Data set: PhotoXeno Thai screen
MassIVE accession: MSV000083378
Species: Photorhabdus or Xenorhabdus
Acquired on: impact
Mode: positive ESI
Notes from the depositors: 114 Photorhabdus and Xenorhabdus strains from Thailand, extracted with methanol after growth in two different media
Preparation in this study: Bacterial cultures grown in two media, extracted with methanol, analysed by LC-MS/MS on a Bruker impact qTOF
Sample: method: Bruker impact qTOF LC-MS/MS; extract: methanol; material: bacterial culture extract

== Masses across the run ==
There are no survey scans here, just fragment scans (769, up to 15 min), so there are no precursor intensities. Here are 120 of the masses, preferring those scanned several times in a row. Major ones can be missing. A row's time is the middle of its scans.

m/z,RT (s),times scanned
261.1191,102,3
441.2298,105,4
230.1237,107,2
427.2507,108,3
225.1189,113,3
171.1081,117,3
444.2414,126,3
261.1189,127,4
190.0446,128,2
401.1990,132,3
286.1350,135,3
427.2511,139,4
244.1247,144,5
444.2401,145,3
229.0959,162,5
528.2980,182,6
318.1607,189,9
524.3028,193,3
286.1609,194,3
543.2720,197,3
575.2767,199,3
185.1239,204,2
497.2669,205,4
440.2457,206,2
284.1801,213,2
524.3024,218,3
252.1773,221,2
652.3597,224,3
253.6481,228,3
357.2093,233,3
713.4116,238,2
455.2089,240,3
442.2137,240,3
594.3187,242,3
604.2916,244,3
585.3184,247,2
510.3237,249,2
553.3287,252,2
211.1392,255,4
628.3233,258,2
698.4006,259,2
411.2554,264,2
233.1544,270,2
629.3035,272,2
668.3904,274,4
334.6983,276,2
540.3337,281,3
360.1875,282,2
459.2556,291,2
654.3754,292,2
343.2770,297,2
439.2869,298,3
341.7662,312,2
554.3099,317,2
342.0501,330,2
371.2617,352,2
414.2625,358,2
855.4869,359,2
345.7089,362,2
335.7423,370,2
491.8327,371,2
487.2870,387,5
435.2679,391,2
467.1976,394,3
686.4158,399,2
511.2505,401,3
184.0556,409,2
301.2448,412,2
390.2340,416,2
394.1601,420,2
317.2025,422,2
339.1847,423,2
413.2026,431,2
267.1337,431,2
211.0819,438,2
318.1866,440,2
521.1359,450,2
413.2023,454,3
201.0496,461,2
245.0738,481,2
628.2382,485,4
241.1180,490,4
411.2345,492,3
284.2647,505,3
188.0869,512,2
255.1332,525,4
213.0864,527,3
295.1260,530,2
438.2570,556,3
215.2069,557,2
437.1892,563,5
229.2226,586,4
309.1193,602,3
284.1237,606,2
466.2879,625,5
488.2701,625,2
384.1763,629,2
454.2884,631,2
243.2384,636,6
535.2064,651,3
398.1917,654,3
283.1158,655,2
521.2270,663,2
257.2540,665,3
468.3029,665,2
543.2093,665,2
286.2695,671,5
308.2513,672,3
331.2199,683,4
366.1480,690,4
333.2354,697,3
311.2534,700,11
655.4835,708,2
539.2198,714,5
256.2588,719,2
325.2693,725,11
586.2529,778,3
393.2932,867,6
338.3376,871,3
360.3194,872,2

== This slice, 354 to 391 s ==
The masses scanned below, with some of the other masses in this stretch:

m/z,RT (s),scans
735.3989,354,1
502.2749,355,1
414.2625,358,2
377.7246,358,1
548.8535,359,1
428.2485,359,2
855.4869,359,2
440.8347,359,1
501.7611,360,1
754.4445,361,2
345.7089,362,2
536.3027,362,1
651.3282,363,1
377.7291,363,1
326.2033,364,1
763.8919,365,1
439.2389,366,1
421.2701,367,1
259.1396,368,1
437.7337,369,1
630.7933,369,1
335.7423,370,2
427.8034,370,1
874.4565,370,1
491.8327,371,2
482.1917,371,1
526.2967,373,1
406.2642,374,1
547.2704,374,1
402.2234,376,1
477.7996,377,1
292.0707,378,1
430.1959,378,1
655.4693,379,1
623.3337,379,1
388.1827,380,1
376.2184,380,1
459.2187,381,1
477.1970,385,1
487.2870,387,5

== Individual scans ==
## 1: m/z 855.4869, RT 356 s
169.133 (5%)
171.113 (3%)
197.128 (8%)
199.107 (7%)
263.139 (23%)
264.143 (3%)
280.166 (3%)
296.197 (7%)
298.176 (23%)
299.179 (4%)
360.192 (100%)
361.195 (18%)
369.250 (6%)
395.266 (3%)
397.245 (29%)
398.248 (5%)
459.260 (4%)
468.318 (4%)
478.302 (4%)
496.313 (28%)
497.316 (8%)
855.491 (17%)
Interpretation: Tentatively CC(C)C(NC(=O)C(NC(=O)C1CCCN1C(=O)C(N)C(C)O)C(C)C)C(=O)NC(C(=O)N1CCCC1C(=O)N1CCCC1C(=O)NC(Cc1ccccc1)C(=O)O)C(C)C or a related isomer (C43H66N8O10, [M+H]+). Confidence 0.62.
Fragment ions:
- 169.133 = C9H17N2O+
- 197.128 = C10H17N2O2+
- 199.107 = C9H15N2O3+
- 855.491 = precursor

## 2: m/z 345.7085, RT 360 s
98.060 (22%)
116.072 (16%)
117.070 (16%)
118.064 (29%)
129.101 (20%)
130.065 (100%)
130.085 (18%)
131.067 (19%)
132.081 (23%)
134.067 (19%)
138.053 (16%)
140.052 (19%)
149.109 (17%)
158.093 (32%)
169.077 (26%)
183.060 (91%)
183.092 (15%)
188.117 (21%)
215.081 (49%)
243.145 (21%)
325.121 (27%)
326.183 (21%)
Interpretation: Fragments with one fitting formula: 116.072 C5H10NO2+. No formula scored well. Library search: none.

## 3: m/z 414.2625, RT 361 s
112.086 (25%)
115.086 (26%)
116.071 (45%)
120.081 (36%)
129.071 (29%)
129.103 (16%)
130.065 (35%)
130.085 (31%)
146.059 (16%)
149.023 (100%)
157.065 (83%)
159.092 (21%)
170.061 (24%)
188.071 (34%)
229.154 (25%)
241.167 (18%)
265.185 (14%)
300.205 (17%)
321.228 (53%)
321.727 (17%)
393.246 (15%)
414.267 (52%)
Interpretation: Fragments with one fitting formula: 116.071 C5H10NO2+, 115.086 C5H11N2O+. No formula scored well. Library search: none.

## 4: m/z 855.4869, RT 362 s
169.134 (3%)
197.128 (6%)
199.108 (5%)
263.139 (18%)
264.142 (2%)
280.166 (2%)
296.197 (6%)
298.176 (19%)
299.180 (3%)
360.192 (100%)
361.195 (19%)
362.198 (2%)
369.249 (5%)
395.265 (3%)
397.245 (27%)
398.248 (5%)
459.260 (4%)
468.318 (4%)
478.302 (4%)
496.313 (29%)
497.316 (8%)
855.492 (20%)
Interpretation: Tentatively CC(C)C(NC(=O)C(NC(=O)C1CCCN1C(=O)C(N)C(C)O)C(C)C)C(=O)NC(C(=O)N1CCCC1C(=O)N1CCCC1C(=O)NC(Cc1ccccc1)C(=O)O)C(C)C or a related isomer (C43H66N8O10, [M+H]+). Confidence 0.62. Class: Polypeptides.
Fragment ions:
- 197.128 = C10H17N2O2+
- 199.108 = C9H15N2O3+
- 855.492 = precursor

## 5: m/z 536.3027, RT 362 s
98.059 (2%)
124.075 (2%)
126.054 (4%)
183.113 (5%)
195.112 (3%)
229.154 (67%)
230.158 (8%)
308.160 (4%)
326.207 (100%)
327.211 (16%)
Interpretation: Ion C26H42N5O7+, likely [M+H]+ of C26H41N5O7; structure open. Confidence 1.00. Class: Polypeptides.
Chance of each structure for C26H41N5O7 [M+H]+:
- CCC(C)C(NC(=O)C1CCCN1C(=O)C1CCCN1C(=O)C(NC(=O)C1CCC(=O)N1)C(C)C)C(=O)O (in silico) (10%)
- CC(C)CC(NC(=O)C1CCCN1C(=O)C1CCCN1C(=O)C(NC(=O)C1CCC(=O)N1)C(C)C)C(=O)O (in silico) (6%)
- other (84%)
Fragment ions:
- 126.054 = C6H8NO2+
- 183.113 = C9H15N2O2+
- 229.154 = C11H21N2O3+

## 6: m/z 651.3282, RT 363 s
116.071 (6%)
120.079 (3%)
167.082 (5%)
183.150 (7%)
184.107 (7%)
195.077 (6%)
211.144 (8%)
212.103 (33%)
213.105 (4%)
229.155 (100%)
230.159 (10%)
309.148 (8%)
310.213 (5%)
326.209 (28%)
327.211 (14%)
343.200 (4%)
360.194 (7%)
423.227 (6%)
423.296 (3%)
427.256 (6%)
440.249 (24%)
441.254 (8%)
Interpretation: Ion C30H47N6O10+, likely [M+H]+ of C30H46N6O10; structure open. A better scan would help confirm this. Confidence 0.87.
Fragment ions:
- 116.071 = C5H10NO2+
- 167.082 = C8H11N2O2+
- 184.107 = C8H14N3O2+
- 195.077 = C9H11N2O3+
- 211.144 = C11H19N2O2+
- 212.103 = C9H14N3O3+

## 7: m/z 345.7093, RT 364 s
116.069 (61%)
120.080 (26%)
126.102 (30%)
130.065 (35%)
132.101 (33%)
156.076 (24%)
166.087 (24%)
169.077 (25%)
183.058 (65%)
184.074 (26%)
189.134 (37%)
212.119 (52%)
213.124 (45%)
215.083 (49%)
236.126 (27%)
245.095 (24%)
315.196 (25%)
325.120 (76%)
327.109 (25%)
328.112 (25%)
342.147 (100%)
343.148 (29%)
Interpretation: Fragments with one fitting formula: 116.069 C5H10NO2+. No formula scored well. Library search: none.

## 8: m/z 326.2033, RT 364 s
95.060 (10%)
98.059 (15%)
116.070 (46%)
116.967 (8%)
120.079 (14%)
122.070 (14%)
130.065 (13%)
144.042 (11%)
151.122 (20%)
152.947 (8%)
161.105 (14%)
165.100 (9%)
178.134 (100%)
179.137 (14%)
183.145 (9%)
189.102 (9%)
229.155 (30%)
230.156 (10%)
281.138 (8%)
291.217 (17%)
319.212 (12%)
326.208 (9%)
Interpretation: Ion C16H28N3O4+, likely [M+H]+ of C16H27N3O4; structure open. A better scan would help confirm this. Confidence 0.70.
Fragment ions:
- 95.060 = C5H7N2+
- 98.059 = C5H8NO+
- 116.070 = C5H10NO2+
- 122.070 = C6H8N3+
- 130.065 = C9H8N+
- 144.042 = C9H6NO+
- 151.122 = C9H15N2+
- 161.105 = C10H13N2+
- 165.100 = C9H13N2O+
- 326.208 = precursor

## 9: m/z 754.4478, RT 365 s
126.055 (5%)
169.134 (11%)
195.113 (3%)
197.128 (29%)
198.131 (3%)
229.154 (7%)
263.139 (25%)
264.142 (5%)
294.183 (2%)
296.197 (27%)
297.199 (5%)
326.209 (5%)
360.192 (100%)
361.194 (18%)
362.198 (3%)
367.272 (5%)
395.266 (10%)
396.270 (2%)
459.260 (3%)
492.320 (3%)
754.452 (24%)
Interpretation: Ion C39H60N7O8+, likely [M+H]+ of C39H59N7O8; structure open. Confidence 0.89. Class: Polypeptides.
Chance of each structure for C39H59N7O8 [M+H]+:
- CC(C)C(N)C(=O)N1CCCC1C(=O)NC(C(=O)NC(C(=O)N1CCCC1C(=O)N1CCCC1C(=O)NC(Cc1ccccc1)C(=O)O)C(C)C)C(C)C (in silico) (12%)
- other (88%)
Fragment ions:
- 126.055 = C6H8NO2+
- 169.134 = C9H17N2O+
- 197.128 = C10H17N2O2+
- 229.154 = C11H21N2O3+
- 754.452 = precursor

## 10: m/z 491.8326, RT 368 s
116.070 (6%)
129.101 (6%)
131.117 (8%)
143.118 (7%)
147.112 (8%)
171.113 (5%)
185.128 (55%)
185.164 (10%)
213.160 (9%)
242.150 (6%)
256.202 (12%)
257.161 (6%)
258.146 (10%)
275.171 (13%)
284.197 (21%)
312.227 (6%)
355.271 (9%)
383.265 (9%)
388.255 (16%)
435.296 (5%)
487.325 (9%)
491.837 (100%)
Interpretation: Fragments with one fitting formula: 116.070 C5H10NO2+. No formula scored well. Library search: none.

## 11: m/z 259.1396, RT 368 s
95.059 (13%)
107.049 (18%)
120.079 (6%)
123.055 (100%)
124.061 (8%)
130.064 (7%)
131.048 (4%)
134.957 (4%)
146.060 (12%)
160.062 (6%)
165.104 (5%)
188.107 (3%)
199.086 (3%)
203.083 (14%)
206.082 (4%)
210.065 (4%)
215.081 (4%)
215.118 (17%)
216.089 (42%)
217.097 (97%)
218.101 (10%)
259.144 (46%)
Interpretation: [M+H]+ of C15H18N2O2; best candidate, uncertain: lumizinone A, CC(C)Cc1ncc(Cc2ccc(O)cc2)[nH]c1=O. A better scan would help confirm this. Confidence 0.65.
Chance of each structure for C15H18N2O2 [M+H]+:
- lumizinone A, CC(C)Cc1ncc(Cc2ccc(O)cc2)[nH]c1=O (65%)
- other (35%)
Fragment ions:
- 95.059 = C5H7N2+
- 107.049 = C7H7O+
- 123.055 = C6H7N2O+
- 130.064 = C9H8N+
- 131.048 = C9H7O+
- 146.060 = C9H8NO+
- 215.118 = C13H15N2O+ (loss of C2H4O)
- 217.097 = C12H13N2O2+ (loss of C3H6)
- 259.144 = precursor

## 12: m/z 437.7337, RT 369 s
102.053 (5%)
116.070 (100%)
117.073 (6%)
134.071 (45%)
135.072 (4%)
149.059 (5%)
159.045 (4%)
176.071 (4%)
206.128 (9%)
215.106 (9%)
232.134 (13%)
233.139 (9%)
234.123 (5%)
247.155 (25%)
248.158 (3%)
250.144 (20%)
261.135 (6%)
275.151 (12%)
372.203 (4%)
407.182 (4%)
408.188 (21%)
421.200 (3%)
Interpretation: Fragments with one fitting formula: 116.070 C5H10NO2+, 102.053 C4H8NO2+. No formula scored well. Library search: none.

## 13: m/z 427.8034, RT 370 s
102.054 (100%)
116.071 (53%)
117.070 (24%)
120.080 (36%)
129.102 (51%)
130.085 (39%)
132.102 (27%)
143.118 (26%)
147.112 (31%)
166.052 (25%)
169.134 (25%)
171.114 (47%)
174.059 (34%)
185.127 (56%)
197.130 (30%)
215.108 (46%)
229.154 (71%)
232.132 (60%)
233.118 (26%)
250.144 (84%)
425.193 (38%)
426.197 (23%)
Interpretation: Fragments with one fitting formula: 116.071 C5H10NO2+, 102.054 C4H8NO2+. No formula scored well. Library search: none.

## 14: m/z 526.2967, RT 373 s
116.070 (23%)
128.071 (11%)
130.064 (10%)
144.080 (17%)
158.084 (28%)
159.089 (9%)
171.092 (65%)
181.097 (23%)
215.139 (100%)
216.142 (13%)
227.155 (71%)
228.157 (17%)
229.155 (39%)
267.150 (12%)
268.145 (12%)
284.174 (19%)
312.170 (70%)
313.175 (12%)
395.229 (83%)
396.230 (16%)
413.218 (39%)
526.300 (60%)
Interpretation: Fragments with one fitting formula: 128.071 C6H10NO2+, 116.070 C5H10NO2+. No formula scored well. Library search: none.

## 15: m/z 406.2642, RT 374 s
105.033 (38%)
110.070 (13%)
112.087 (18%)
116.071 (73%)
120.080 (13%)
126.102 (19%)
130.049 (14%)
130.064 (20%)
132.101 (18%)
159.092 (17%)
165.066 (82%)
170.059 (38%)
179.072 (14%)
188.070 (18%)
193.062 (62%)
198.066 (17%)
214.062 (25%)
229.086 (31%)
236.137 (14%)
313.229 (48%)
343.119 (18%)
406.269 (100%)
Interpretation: Fragments with one fitting formula: 116.071 C5H10NO2+. No formula scored well. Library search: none.

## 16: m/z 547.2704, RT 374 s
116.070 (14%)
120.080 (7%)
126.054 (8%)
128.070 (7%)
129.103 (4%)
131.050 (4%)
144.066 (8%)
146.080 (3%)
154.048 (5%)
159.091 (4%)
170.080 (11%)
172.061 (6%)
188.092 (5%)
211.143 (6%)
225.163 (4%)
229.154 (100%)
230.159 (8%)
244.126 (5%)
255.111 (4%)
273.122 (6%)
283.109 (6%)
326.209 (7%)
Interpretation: Ion C27H39N4O8+, likely [M+H]+ of C27H38N4O8; structure open. Confidence 0.81.
Fragment ions:
- 116.070 = C5H10NO2+
- 126.054 = C6H8NO2+
- 128.070 = C6H10NO2+
- 129.103 = C6H13N2O+
- 131.050 = C9H7O+
- 144.066 = C6H10NO3+
- 154.048 = C7H8NO3+
- 170.080 = C8H12NO3+
- 172.061 = C7H10NO4+
- 188.092 = C8H14NO4+
- 211.143 = C11H19N2O2+
- 229.154 = C11H21N2O3+
- 244.126 = C10H18N3O4+
- 273.122 = C15H17N2O3+

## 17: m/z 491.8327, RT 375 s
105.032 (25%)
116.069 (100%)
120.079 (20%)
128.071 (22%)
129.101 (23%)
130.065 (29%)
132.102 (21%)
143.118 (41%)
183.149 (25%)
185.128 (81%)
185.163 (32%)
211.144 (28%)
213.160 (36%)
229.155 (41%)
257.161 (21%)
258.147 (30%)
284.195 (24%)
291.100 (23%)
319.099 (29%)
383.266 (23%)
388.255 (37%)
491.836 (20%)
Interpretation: Fragments with one fitting formula: 116.069 C5H10NO2+. No formula scored well. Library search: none.

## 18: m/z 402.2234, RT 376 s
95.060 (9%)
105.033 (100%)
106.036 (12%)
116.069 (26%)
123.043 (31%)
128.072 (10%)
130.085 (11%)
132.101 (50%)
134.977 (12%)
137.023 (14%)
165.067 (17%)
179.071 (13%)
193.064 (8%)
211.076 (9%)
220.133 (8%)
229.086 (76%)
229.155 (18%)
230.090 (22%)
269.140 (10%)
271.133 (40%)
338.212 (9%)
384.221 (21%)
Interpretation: Fragments with one fitting formula: 128.072 C6H10NO2+, 116.069 C5H10NO2+. No formula scored well. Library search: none.

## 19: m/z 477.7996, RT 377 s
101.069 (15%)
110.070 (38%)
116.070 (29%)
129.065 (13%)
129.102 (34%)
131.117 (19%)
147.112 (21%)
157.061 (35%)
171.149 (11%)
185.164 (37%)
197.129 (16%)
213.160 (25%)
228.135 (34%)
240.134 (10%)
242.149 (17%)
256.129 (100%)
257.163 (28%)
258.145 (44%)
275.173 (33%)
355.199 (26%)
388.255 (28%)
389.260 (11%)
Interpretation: Fragments with one fitting formula: 116.070 C5H10NO2+, 101.069 C4H9N2O+. No formula scored well. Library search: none.

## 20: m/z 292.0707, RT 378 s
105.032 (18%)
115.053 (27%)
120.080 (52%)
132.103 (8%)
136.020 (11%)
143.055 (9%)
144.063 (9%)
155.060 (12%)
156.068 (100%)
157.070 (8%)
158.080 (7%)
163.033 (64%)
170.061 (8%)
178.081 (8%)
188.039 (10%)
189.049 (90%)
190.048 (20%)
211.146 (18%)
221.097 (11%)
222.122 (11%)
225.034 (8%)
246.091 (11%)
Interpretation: Formula candidates: C13H14N3O3S+, score 0.09. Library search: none.

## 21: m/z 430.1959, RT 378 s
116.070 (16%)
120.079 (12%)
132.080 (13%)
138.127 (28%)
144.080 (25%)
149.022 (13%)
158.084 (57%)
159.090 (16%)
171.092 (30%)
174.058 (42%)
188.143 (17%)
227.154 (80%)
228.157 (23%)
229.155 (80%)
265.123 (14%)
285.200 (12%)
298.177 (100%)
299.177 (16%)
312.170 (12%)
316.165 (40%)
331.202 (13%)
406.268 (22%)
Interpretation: Fragments with one fitting formula: 116.070 C5H10NO2+. Formula candidates: C22H28N3O6+, score 0.14. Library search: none.

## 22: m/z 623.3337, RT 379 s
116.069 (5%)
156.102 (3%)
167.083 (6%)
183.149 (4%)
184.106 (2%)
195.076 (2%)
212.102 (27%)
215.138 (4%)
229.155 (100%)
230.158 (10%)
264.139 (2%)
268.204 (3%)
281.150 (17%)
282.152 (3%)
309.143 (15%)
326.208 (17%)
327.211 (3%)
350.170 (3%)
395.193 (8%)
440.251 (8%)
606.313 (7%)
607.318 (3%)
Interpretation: Ion C29H47N6O9+, likely [M+H]+ of C29H46N6O9; structure open. Confidence 0.93.
Fragment ions:
- 116.069 = C5H10NO2+
- 167.083 = C13H11+
- 183.149 = C10H19N2O+
- 212.102 = C9H14N3O3+
- 395.193 = C18H27N4O6+
- 606.313 = C29H44N5O9+ (loss of NH3)

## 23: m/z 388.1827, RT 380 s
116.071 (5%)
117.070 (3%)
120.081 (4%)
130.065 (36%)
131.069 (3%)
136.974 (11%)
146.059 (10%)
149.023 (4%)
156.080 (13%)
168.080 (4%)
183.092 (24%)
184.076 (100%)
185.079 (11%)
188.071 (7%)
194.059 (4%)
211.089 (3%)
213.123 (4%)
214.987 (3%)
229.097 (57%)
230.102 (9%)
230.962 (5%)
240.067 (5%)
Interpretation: Formula candidates: C20H26N3O5+, score 0.62. The first would be C20H25N3O5 as [M+H]+. Assuming C20H26N3O5+: peaks explained: 213.123 C10H17N2O3+, 188.071 C11H10NO2+, 184.076 C12H10NO+, 183.092 C12H11N2+, 168.080 C12H10N+, 156.080 C11H10N+, 149.023 C8H5O3+, 146.059 C9H8NO+, 130.065 C9H8N+, 116.071 C5H10NO2+. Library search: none.

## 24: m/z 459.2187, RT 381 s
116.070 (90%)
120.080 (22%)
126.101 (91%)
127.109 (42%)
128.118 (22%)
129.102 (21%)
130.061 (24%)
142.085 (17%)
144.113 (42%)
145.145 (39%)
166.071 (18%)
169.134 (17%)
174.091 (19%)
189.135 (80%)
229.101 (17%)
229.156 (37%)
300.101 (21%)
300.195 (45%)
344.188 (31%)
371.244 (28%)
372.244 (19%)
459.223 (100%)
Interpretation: Fragments with one fitting formula: 145.145 C6H17N4+, 116.070 C5H10NO2+. No formula scored well. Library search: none.

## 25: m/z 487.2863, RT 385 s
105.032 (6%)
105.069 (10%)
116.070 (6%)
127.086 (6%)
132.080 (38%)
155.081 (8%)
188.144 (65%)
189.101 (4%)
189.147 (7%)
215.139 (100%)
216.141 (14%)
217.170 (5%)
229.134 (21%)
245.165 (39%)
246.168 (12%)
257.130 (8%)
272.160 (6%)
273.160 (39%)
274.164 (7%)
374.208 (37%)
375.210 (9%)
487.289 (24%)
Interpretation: Ion C26H39N4O5+, likely [M+H]+ of C26H38N4O5; structure open. Confidence 0.76.
Fragment ions:
- 105.032 = C7H5O+
- 105.069 = C8H9+
- 116.070 = C5H10NO2+
- 127.086 = C6H11N2O+
- 132.080 = C9H10N+
- 155.081 = C7H11N2O2+
- 188.144 = C13H18N+
- 189.101 = C11H13N2O+
- 215.139 = C10H19N2O3+
- 217.170 = C14H21N2+
- 229.134 = C14H17N2O+
- 245.165 = C15H21N2O+
- 273.160 = C16H21N2O2+
- 487.289 = precursor

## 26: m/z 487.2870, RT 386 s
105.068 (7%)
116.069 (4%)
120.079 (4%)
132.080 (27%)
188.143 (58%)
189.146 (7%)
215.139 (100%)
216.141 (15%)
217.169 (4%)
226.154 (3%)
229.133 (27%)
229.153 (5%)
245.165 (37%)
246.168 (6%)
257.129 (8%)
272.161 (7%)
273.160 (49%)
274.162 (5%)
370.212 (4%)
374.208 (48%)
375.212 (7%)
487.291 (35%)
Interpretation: Ion C26H39N4O5+, likely [M+H]+ of C26H38N4O5; structure open. Confidence 0.77.
Fragment ions:
- 105.068 = C8H9+
- 116.069 = C5H10NO2+
- 132.080 = C9H10N+
- 188.143 = C13H18N+
- 215.139 = C10H19N2O3+
- 229.133 = C14H17N2O+
- 229.153 = C11H21N2O3+
- 245.165 = C15H21N2O+
- 273.160 = C16H21N2O2+
- 487.291 = precursor

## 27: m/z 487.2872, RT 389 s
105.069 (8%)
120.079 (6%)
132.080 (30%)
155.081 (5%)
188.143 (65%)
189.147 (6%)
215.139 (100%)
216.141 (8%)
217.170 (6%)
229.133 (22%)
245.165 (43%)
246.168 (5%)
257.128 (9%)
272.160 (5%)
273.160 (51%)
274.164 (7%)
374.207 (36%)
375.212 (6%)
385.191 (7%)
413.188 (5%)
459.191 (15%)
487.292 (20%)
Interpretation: Ion C26H39N4O5+, likely [M+H]+ of C26H38N4O5; structure open. Confidence 0.77.
Fragment ions:
- 105.069 = C8H9+
- 132.080 = C9H10N+
- 155.081 = C7H11N2O2+
- 188.143 = C13H18N+
- 215.139 = C10H19N2O3+
- 217.170 = C14H21N2+
- 229.133 = C14H17N2O+
- 245.165 = C15H21N2O+
- 257.128 = C15H17N2O2+
- 273.160 = C16H21N2O2+
- 487.292 = precursor

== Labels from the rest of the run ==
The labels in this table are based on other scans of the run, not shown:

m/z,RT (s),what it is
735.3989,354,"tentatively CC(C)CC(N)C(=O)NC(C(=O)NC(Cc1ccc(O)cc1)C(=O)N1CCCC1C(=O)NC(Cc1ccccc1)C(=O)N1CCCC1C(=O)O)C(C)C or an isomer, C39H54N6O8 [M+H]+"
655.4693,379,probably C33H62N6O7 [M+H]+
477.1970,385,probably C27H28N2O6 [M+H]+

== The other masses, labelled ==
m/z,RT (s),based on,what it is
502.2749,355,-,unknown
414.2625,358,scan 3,unknown
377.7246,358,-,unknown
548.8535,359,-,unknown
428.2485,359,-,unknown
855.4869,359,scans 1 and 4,"tentatively CC(C)C(NC(=O)C(NC(=O)C1CCCN1C(=O)C(N)C(C)O)C(C)C)C(=O)NC(C(=O)N1CCCC1C(=O)N1CCCC1C(=O)NC(Cc1ccccc1)C(=O)O)C(C)C or an isomer, C43H66N8O10 [M+H]+"
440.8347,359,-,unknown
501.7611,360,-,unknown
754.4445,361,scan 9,probably C39H59N7O8 [M+H]+
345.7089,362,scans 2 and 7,unknown
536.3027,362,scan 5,probably C26H41N5O7 [M+H]+
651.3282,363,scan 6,probably C30H46N6O10 [M+H]+
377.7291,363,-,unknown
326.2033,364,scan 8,probably C16H27N3O4 [M+H]+
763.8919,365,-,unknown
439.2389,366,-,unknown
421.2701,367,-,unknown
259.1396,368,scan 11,"tentatively lumizinone A, C15H18N2O2 [M+H]+"
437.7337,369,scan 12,unknown
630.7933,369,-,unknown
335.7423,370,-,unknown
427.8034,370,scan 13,unknown
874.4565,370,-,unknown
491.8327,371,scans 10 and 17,unknown
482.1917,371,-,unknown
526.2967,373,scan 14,unknown
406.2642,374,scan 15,unknown
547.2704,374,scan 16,probably C27H38N4O8 [M+H]+
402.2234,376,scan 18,unknown
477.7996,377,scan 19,unknown
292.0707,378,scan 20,unknown
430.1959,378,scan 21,unknown
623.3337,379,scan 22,probably C29H46N6O9 [M+H]+
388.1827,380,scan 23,unknown
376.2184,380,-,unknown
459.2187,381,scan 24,unknown
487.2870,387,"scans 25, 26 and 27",probably C26H38N4O5 [M+H]+